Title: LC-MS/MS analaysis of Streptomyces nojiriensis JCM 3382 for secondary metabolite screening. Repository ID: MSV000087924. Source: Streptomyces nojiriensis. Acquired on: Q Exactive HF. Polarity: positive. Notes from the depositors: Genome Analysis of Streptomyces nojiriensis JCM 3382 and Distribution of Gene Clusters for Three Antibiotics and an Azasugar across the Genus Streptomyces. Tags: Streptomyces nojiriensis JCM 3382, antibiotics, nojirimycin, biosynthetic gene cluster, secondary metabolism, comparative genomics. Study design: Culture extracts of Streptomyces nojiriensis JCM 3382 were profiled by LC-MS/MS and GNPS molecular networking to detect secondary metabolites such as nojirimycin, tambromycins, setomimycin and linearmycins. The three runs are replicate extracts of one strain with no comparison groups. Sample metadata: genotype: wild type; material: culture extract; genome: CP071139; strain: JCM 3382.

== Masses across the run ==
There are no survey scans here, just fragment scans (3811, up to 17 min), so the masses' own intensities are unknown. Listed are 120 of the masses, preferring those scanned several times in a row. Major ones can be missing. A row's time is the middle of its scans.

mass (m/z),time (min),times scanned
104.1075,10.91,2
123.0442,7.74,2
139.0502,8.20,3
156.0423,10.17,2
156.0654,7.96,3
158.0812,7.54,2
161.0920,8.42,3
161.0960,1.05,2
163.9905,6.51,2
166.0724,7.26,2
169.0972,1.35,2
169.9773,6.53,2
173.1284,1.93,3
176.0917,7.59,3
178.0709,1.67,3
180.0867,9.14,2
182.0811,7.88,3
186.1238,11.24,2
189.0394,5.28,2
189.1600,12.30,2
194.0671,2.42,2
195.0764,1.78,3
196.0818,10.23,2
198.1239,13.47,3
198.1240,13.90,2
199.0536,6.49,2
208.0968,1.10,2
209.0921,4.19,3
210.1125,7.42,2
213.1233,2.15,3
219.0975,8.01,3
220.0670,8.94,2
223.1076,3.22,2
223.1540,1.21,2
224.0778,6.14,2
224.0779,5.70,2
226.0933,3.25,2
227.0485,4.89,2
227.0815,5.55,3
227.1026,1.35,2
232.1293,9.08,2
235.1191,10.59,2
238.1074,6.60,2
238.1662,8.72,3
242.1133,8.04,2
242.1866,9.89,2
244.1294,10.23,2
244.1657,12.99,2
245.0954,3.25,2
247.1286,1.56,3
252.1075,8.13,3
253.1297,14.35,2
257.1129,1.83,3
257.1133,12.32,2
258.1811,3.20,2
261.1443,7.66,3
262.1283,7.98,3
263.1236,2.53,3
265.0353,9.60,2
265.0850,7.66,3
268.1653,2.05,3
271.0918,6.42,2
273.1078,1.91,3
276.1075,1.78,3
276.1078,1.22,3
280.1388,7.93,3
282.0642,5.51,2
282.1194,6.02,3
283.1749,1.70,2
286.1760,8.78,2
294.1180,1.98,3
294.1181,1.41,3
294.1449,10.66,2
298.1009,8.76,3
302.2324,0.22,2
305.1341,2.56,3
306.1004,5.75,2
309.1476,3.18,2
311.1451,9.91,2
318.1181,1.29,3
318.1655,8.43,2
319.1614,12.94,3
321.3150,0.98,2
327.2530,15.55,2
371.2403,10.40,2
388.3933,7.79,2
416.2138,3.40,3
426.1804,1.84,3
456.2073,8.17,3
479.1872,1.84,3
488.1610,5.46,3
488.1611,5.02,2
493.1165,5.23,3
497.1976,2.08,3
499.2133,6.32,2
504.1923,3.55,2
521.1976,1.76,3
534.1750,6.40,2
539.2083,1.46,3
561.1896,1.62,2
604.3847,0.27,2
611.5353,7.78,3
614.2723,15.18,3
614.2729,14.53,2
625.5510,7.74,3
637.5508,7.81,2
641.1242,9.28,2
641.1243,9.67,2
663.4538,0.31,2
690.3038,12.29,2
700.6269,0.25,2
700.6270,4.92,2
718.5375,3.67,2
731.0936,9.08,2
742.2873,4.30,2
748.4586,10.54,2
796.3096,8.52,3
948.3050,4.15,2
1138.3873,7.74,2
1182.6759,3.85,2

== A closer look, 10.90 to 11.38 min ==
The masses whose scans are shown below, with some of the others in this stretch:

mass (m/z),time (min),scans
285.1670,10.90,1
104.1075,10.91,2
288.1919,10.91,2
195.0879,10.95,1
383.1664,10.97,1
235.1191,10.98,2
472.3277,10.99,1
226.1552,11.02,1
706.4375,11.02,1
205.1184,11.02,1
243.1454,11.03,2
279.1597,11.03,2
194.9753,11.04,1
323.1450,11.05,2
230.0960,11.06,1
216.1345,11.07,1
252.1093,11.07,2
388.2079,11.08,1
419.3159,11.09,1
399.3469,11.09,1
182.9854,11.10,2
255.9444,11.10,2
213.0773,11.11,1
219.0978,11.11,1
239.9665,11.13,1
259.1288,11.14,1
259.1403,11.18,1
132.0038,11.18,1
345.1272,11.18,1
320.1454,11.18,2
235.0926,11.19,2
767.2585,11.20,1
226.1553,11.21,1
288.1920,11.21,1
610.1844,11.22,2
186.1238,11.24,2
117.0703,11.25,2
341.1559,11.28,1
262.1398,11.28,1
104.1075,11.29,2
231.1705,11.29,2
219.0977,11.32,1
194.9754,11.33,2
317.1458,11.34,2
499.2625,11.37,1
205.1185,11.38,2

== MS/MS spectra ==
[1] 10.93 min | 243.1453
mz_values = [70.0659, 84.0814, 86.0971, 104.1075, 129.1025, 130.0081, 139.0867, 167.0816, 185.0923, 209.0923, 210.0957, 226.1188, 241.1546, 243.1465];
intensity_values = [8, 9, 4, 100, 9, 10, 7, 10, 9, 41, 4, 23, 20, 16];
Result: Neutral losses: NH3 to 226.1188. Formula candidates: C10H19N4O3+, score 0.96. The first would be C10H18N4O3 as [M+H]+. If C10H19N4O3+: peaks explained: 226.1188 C10H16N3O3+, 185.0923 C8H13N2O3+, 167.0816 C8H11N2O2+, 139.0867 C7H11N2O+, 129.1025 C6H13N2O+, 104.1075 C5H14NO+, 86.0971 C5H12N+, 84.0814 C5H10N+, 70.0659 C4H8N+.

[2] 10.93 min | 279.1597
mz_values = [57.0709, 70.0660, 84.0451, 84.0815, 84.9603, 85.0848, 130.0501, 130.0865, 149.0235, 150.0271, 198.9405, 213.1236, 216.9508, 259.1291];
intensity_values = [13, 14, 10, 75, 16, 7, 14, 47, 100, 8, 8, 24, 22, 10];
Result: Fragments with one fitting formula: 149.0235 C8H5O3+, 130.0865 C6H12NO2+, 84.0815 C5H10N+, 84.0451 C4H6NO+.

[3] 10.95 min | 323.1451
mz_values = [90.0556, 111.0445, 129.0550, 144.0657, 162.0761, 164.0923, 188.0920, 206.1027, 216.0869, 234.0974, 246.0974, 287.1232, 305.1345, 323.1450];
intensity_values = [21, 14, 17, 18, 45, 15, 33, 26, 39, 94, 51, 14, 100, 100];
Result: Likely formula C12H22N2O8 ([M+H]+, ion C12H23N2O8+).
Annotated peaks:
323.1450 precursor
305.1345 C12H21N2O7+ loss of H2O
246.0974 C10H16NO6+ loss of C2H7NO2
234.0974 C9H16NO6+ loss of C3H7NO2
216.0869 C9H14NO5+ loss of C3H9NO3
206.1027 C8H16NO5+ loss of C4H7NO3
188.0920 C8H14NO4+ loss of C4H9NO4
164.0923 C6H14NO4+ loss of C6H9NO4
162.0761 C6H12NO4+ loss of C6H11NO4
144.0657 C6H10NO3+ loss of C6H13NO5
129.0550 C6H9O3+ loss of C6H14N2O5
111.0445 C6H7O2+
90.0556 C3H8NO2+

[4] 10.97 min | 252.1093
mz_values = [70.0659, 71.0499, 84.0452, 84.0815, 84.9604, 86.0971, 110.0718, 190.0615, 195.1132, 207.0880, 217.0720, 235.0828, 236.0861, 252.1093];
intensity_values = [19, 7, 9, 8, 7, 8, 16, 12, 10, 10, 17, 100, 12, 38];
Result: Likely formula C10H13N5O3 ([M+H]+, ion C10H14N5O3+). Class: Carboxylic acids and derivatives. A better scan would help confirm this.
Chance of each structure:
NC(=O)CC1NC(=O)C(Cc2cnc[nH]2)NC1=O as [M+H]+ (in silico), p=0.18
Asparaginyl-Histidine, NC(=O)CC(N)C(=O)NC(Cc1c[nH]cn1)C(=O)O as [M+H-H2O]+, p=0.03
not listed, p=0.79
Annotated peaks:
252.1093 precursor
235.0828 C10H11N4O3+ loss of NH3
217.0720 C10H9N4O2+ loss of H2O + NH3
207.0880 C9H11N4O2+ loss of CH3NO
190.0615 C9H8N3O2+ loss of CH6N2O
110.0718 C5H8N3+ loss of C5H6N2O3
84.0815 C5H10N+ loss of C5H4N4O3
84.0452 C4H6NO+ loss of C6H8N4O2
71.0499 C4H7O+ loss of C6H7N5O2
70.0659 C4H8N+ loss of C6H6N4O3

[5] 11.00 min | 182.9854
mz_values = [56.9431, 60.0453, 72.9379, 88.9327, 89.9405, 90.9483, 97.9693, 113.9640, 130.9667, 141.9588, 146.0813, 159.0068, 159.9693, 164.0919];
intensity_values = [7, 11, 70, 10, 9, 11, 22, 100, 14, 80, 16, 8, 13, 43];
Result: Likely inorganic or metal-containing ion.

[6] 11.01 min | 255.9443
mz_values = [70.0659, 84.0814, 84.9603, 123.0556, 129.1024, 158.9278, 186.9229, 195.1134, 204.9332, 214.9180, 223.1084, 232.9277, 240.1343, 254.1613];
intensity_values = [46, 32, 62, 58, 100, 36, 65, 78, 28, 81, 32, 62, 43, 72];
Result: Not annotated.

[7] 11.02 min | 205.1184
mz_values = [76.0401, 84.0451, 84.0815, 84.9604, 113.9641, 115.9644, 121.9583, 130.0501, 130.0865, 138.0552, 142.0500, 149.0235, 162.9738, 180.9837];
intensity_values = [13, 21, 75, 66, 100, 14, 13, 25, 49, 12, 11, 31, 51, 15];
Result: Likely formula C8H16N2O4 ([M+H]+, ion C8H17N2O4+). Much of the strong signal is not assigned to this ion.

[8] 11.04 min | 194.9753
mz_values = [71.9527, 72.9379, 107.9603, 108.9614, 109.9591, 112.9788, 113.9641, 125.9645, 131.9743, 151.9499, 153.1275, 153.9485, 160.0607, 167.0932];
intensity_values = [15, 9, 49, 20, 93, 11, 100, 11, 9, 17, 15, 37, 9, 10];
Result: Likely inorganic or metal-containing ion.

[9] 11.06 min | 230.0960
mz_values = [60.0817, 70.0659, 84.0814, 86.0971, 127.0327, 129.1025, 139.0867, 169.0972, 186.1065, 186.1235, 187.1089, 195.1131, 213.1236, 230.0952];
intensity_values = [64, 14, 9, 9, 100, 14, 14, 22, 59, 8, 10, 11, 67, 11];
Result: Composition C9H16N3O2S+; not identified further.
Annotated peaks:
230.0952 precursor
186.1235 C8H16N3O2+ loss of CS
186.1065 C8H16N3S+ loss of CO2
169.0972 C8H13N2O2+ loss of CH3NS
139.0867 C7H11N2O+ loss of C2H5NOS
129.1025 C6H13N2O+ loss of C3H3NOS
127.0327 C5H7N2S+ loss of C4H9NO2
86.0971 C5H12N+ loss of C4H4N2O2S
84.0814 C5H10N+ loss of C4H6N2O2S
70.0659 C4H8N+ loss of C5H8N2O2S
60.0817 C3H10N+ loss of C6H6N2O2S

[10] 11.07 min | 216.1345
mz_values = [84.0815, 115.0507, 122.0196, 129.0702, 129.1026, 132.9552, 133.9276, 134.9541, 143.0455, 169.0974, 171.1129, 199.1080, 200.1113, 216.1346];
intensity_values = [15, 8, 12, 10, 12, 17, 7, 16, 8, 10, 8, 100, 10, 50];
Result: Tentative composition C9H18N3O3+. This spectrum alone may not be enough to confirm it.
Annotated peaks:
199.1080 C9H15N2O3+ loss of NH3
171.1129 C8H15N2O2+ loss of CH3NO
169.0974 C8H13N2O2+ loss of CH5NO
143.0455 C5H7N2O3+ loss of C4H11N
129.1026 C6H13N2O+ loss of C3H5NO2
115.0507 C4H7N2O2+ loss of C5H11NO
84.0815 C5H10N+ loss of C4H8N2O3

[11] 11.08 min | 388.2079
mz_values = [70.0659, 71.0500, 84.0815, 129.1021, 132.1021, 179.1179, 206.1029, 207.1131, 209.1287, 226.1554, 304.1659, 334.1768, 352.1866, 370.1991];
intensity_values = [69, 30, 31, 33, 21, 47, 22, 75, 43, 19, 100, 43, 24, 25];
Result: Neutral losses: H2O to 370.1991, 3 H2O to 334.1768, C6H10O5 to 226.1554. Fragments with one fitting formula: 132.1021 C6H14NO2+, 84.0815 C5H10N+.

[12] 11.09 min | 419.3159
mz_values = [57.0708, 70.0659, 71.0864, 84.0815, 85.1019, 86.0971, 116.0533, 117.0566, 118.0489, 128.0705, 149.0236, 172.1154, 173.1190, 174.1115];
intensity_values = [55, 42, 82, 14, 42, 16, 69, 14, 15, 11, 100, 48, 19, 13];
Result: Fragments with one fitting formula: 86.0971 C5H12N+, 85.1019 C6H13+, 84.0815 C5H10N+.

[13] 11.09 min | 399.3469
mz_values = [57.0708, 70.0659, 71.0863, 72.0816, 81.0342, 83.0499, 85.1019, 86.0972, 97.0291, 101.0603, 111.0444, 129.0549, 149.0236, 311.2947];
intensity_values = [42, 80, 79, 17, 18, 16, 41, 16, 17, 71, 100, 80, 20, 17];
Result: Fragments with one fitting formula: 149.0236 C8H5O3+, 129.0549 C6H9O3+, 111.0444 C6H7O2+, 101.0603 C5H9O2+, 97.0291 C5H5O2+, 86.0972 C5H12N+, 85.1019 C6H13+, 83.0499 C5H7O+, 81.0342 C5H5O+.

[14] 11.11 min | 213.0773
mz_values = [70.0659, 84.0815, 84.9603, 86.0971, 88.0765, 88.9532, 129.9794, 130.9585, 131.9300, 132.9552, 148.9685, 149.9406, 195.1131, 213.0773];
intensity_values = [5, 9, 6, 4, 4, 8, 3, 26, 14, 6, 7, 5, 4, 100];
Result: Not annotated.

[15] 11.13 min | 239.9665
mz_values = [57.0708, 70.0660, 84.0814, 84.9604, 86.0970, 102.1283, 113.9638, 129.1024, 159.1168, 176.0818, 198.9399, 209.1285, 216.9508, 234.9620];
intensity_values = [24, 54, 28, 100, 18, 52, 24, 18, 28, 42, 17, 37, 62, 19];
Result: Not annotated.

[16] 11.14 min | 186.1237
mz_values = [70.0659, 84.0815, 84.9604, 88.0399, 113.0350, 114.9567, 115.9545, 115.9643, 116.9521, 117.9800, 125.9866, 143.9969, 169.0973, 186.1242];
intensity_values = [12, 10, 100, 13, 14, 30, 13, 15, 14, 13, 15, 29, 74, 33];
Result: Tentative composition C8H16N3O2+. A better scan would help confirm this. Much of the strong signal is not assigned to this ion.

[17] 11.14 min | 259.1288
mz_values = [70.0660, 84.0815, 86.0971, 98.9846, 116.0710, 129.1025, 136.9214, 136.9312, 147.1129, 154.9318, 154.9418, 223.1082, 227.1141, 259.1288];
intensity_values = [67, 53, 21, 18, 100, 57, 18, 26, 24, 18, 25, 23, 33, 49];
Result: Likely formula C11H18N2O5 ([M+H]+, ion C11H19N2O5+).
Annotated peaks:
259.1288 precursor
223.1082 C11H15N2O3+ loss of 2 H2O
147.1129 C6H15N2O2+ loss of C5H4O3
129.1025 C6H13N2O+ loss of C5H6O4
116.0710 C5H10NO2+ loss of C6H9NO3
86.0971 C5H12N+ loss of C6H7NO5
84.0815 C5H10N+ loss of C6H9NO5
70.0660 C4H8N+ loss of C7H11NO5

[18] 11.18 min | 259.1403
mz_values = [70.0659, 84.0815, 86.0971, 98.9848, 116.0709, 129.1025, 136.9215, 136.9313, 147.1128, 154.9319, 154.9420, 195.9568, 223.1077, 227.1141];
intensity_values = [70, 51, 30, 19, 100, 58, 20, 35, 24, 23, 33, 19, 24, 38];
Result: Neutral losses: CH4O to 227.1141. Fragments with one fitting formula: 129.1025 C6H13N2O+, 116.0709 C5H10NO2+, 86.0971 C5H12N+, 84.0815 C5H10N+.

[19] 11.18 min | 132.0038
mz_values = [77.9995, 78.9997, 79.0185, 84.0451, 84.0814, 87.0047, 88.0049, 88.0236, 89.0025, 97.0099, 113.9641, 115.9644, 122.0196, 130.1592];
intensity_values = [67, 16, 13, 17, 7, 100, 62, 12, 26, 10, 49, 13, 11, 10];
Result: Unassigned.

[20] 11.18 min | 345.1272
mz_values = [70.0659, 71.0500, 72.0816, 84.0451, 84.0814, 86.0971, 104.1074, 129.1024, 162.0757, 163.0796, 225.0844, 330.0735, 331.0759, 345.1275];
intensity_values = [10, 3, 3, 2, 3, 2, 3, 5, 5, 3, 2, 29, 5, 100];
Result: Tentative composition C12H22N2NaO8+. This ion alone may not settle the call.

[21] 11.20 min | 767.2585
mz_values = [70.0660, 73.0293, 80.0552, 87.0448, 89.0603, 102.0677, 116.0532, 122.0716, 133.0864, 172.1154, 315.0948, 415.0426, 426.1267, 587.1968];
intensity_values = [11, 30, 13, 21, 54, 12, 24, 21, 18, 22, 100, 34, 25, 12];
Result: Neutral losses: C6H12O6 to 587.1968. Fragments with one fitting formula: 133.0864 C6H13O3+, 122.0716 C6H8N3+, 89.0603 C4H9O2+, 87.0448 C4H7O2+.

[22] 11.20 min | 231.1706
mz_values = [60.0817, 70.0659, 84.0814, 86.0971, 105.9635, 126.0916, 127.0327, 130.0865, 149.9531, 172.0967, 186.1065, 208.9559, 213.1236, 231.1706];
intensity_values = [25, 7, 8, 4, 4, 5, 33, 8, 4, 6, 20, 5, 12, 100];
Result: Neutral losses: C3H9N to 172.0967. Fragments with one fitting formula: 130.0865 C6H12NO2+, 126.0916 C7H12NO+, 86.0971 C5H12N+, 84.0814 C5H10N+.

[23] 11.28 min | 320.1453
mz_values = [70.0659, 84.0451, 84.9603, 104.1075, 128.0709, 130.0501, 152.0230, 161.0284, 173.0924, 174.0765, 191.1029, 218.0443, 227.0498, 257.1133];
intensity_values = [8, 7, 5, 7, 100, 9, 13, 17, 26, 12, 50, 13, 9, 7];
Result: Tentatively gamma-glutamyl-meso-diaminopimelic acid, NC(CCCC(NC(=O)CCC(N)C(=O)O)C(=O)O)C(=O)O or a related isomer (C12H21N3O7, [M+H]+). Class: Carboxylic acids and derivatives.
Chance of each structure for C12H21N3O7 [M+H]+:
gamma-glutamyl-meso-diaminopimelic acid, NC(CCCC(NC(=O)CCC(N)C(=O)O)C(=O)O)C(=O)O, p=0.26
not listed, p=0.74
Annotated peaks:
257.1133 C11H17N2O5+ loss of CH5NO2
191.1029 C7H15N2O4+ loss of C5H7NO3
174.0765 C7H12NO4+ loss of C5H10N2O3
173.0924 C7H13N2O3+ loss of C5H9NO4
152.0230 C6H4N2O3+•
130.0501 C5H8NO3+ loss of C7H14N2O4
128.0709 C6H10NO2+ loss of C6H12N2O5
104.1075 C5H14NO+
84.0451 C4H6NO+
70.0659 C4H8N+

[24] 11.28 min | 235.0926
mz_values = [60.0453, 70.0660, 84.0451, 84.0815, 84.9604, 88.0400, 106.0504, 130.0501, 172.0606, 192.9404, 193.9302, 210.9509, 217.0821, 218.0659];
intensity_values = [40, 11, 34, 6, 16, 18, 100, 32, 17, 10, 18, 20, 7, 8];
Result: Tentatively NC(CCC(=O)NC(CO)C(=O)O)C(=O)O (C8H14N2O6, [M+H]+). Class: Carboxylic acids and derivatives.
Chance of each structure for C8H14N2O6 [M+H]+:
NC(CCC(=O)NC(CO)C(=O)O)C(=O)O, p=0.59
not listed, p=0.41
Annotated peaks:
218.0659 C8H12NO6+ loss of NH3
217.0821 C8H13N2O5+ loss of H2O
172.0606 C7H10NO4+ loss of CH5NO2
130.0501 C5H8NO3+ loss of C3H7NO3
106.0504 C3H8NO3+ loss of C5H7NO3
88.0400 C3H6NO2+ loss of C5H9NO4
84.0815 C5H10N+ loss of C3H5NO6
84.0451 C4H6NO+ loss of C4H9NO5
70.0660 C4H8N+ loss of C4H7NO6
60.0453 C2H6NO+ loss of C6H9NO5

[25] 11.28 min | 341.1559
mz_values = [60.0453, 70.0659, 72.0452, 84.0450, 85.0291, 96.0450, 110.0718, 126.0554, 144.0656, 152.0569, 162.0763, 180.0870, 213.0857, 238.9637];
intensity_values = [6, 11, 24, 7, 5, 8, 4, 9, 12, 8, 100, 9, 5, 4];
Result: Likely formula C12H24N2O9 ([M+H]+, ion C12H25N2O9+). Class: Organooxygen compounds.
Annotated peaks:
180.0870 C6H14NO5+ loss of C6H11NO4
162.0763 C6H12NO4+ loss of C6H13NO5
144.0656 C6H10NO3+ loss of C6H15NO6
126.0554 C6H8NO2+
96.0450 C5H6NO+
85.0291 C4H5O2+
84.0450 C4H6NO+
72.0452 C3H6NO+
70.0659 C4H8N+
60.0453 C2H6NO+

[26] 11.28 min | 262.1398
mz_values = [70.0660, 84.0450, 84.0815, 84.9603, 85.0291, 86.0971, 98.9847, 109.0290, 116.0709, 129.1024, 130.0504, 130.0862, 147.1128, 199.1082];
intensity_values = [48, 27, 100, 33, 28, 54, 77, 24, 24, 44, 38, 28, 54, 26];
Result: Likely formula C10H19N3O5 ([M+H]+, ion C10H20N3O5+).
Annotated peaks:
199.1082 C9H15N2O3+ loss of CH5NO2
147.1128 C6H15N2O2+ loss of C4H5NO3
130.0862 C6H12NO2+ loss of C4H8N2O3
130.0504 C5H8NO3+ loss of C5H12N2O2
129.1024 C6H13N2O+ loss of C4H7NO4
116.0709 C5H10NO2+ loss of C5H10N2O3
109.0290 C6H5O2+
86.0971 C5H12N+ loss of C5H8N2O5
85.0291 C4H5O2+ loss of C6H15N3O3
84.0815 C5H10N+ loss of C5H10N2O5
84.0450 C4H6NO+ loss of C6H14N2O4
70.0660 C4H8N+ loss of C6H12N2O5

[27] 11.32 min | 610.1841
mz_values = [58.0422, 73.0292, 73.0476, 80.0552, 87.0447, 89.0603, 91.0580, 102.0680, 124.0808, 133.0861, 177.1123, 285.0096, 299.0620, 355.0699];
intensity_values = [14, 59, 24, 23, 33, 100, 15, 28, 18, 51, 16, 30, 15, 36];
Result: Fragments with one fitting formula: 133.0861 C6H13O3+, 89.0603 C4H9O2+, 87.0447 C4H7O2+.

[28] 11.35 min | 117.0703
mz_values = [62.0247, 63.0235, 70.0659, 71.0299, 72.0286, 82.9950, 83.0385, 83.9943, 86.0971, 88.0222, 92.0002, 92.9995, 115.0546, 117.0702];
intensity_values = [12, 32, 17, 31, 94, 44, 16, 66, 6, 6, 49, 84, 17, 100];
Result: Fragments with one fitting formula: 115.0546 C9H7+, 63.0235 C5H3+.

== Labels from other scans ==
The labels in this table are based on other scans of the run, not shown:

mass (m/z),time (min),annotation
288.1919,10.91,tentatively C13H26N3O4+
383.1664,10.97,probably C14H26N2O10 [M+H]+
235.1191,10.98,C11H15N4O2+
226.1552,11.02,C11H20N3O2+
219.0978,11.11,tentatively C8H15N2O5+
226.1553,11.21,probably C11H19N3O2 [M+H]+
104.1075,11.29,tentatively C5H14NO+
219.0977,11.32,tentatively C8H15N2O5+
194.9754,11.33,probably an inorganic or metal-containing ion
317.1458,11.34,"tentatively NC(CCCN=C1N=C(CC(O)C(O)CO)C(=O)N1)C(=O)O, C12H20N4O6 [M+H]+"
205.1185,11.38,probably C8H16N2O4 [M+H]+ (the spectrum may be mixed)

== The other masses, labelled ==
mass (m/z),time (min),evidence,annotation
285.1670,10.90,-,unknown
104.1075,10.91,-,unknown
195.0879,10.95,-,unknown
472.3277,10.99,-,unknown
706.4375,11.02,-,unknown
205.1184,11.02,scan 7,probably C8H16N2O4 [M+H]+ (the spectrum may be mixed)
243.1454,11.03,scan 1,unknown
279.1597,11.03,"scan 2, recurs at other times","unknown (perhaps background, or a peak's tail)"
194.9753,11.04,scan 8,probably an inorganic or metal-containing ion
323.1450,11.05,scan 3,probably C12H22N2O8 [M+H]+
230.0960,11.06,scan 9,C9H16N3O2S+
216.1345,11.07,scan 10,tentatively C9H18N3O3+
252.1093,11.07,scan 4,probably C10H13N5O3 [M+H]+
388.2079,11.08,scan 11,unknown
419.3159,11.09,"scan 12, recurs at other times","unknown (perhaps background, or a peak's tail)"
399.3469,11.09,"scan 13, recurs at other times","unknown (perhaps background, or a peak's tail)"
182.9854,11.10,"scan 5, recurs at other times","probably an inorganic or metal-containing ion (perhaps background, or a peak's tail)"
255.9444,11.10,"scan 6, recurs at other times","unknown (perhaps background, or a peak's tail)"
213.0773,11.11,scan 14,unknown
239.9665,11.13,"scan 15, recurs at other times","unknown (perhaps background, or a peak's tail)"
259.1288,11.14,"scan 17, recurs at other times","probably C11H18N2O5 [M+H]+ (perhaps background, or a peak's tail)"
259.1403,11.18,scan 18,unknown
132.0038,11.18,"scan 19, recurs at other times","unknown (perhaps background, or a peak's tail)"
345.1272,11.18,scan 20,tentatively C12H22N2NaO8+
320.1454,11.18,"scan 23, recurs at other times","tentatively gamma-glutamyl-meso-diaminopimelic acid or an isomer, C12H21N3O7 [M+H]+ (perhaps background, or a peak's tail)"
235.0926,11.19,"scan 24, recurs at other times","tentatively NC(CCC(=O)NC(CO)C(=O)O)C(=O)O, C8H14N2O6 [M+H]+ (perhaps background, or a peak's tail)"
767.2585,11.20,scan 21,unknown
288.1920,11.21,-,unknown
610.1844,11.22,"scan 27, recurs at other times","unknown (perhaps background, or a peak's tail)"
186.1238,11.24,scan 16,tentatively C8H16N3O2+ (the spectrum may be mixed)
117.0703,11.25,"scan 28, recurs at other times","unknown (perhaps background, or a peak's tail)"
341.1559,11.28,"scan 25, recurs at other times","probably C12H24N2O9 [M+H]+ (perhaps background, or a peak's tail)"
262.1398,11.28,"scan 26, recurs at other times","probably C10H19N3O5 [M+H]+ (perhaps background, or a peak's tail)"
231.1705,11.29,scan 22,unknown
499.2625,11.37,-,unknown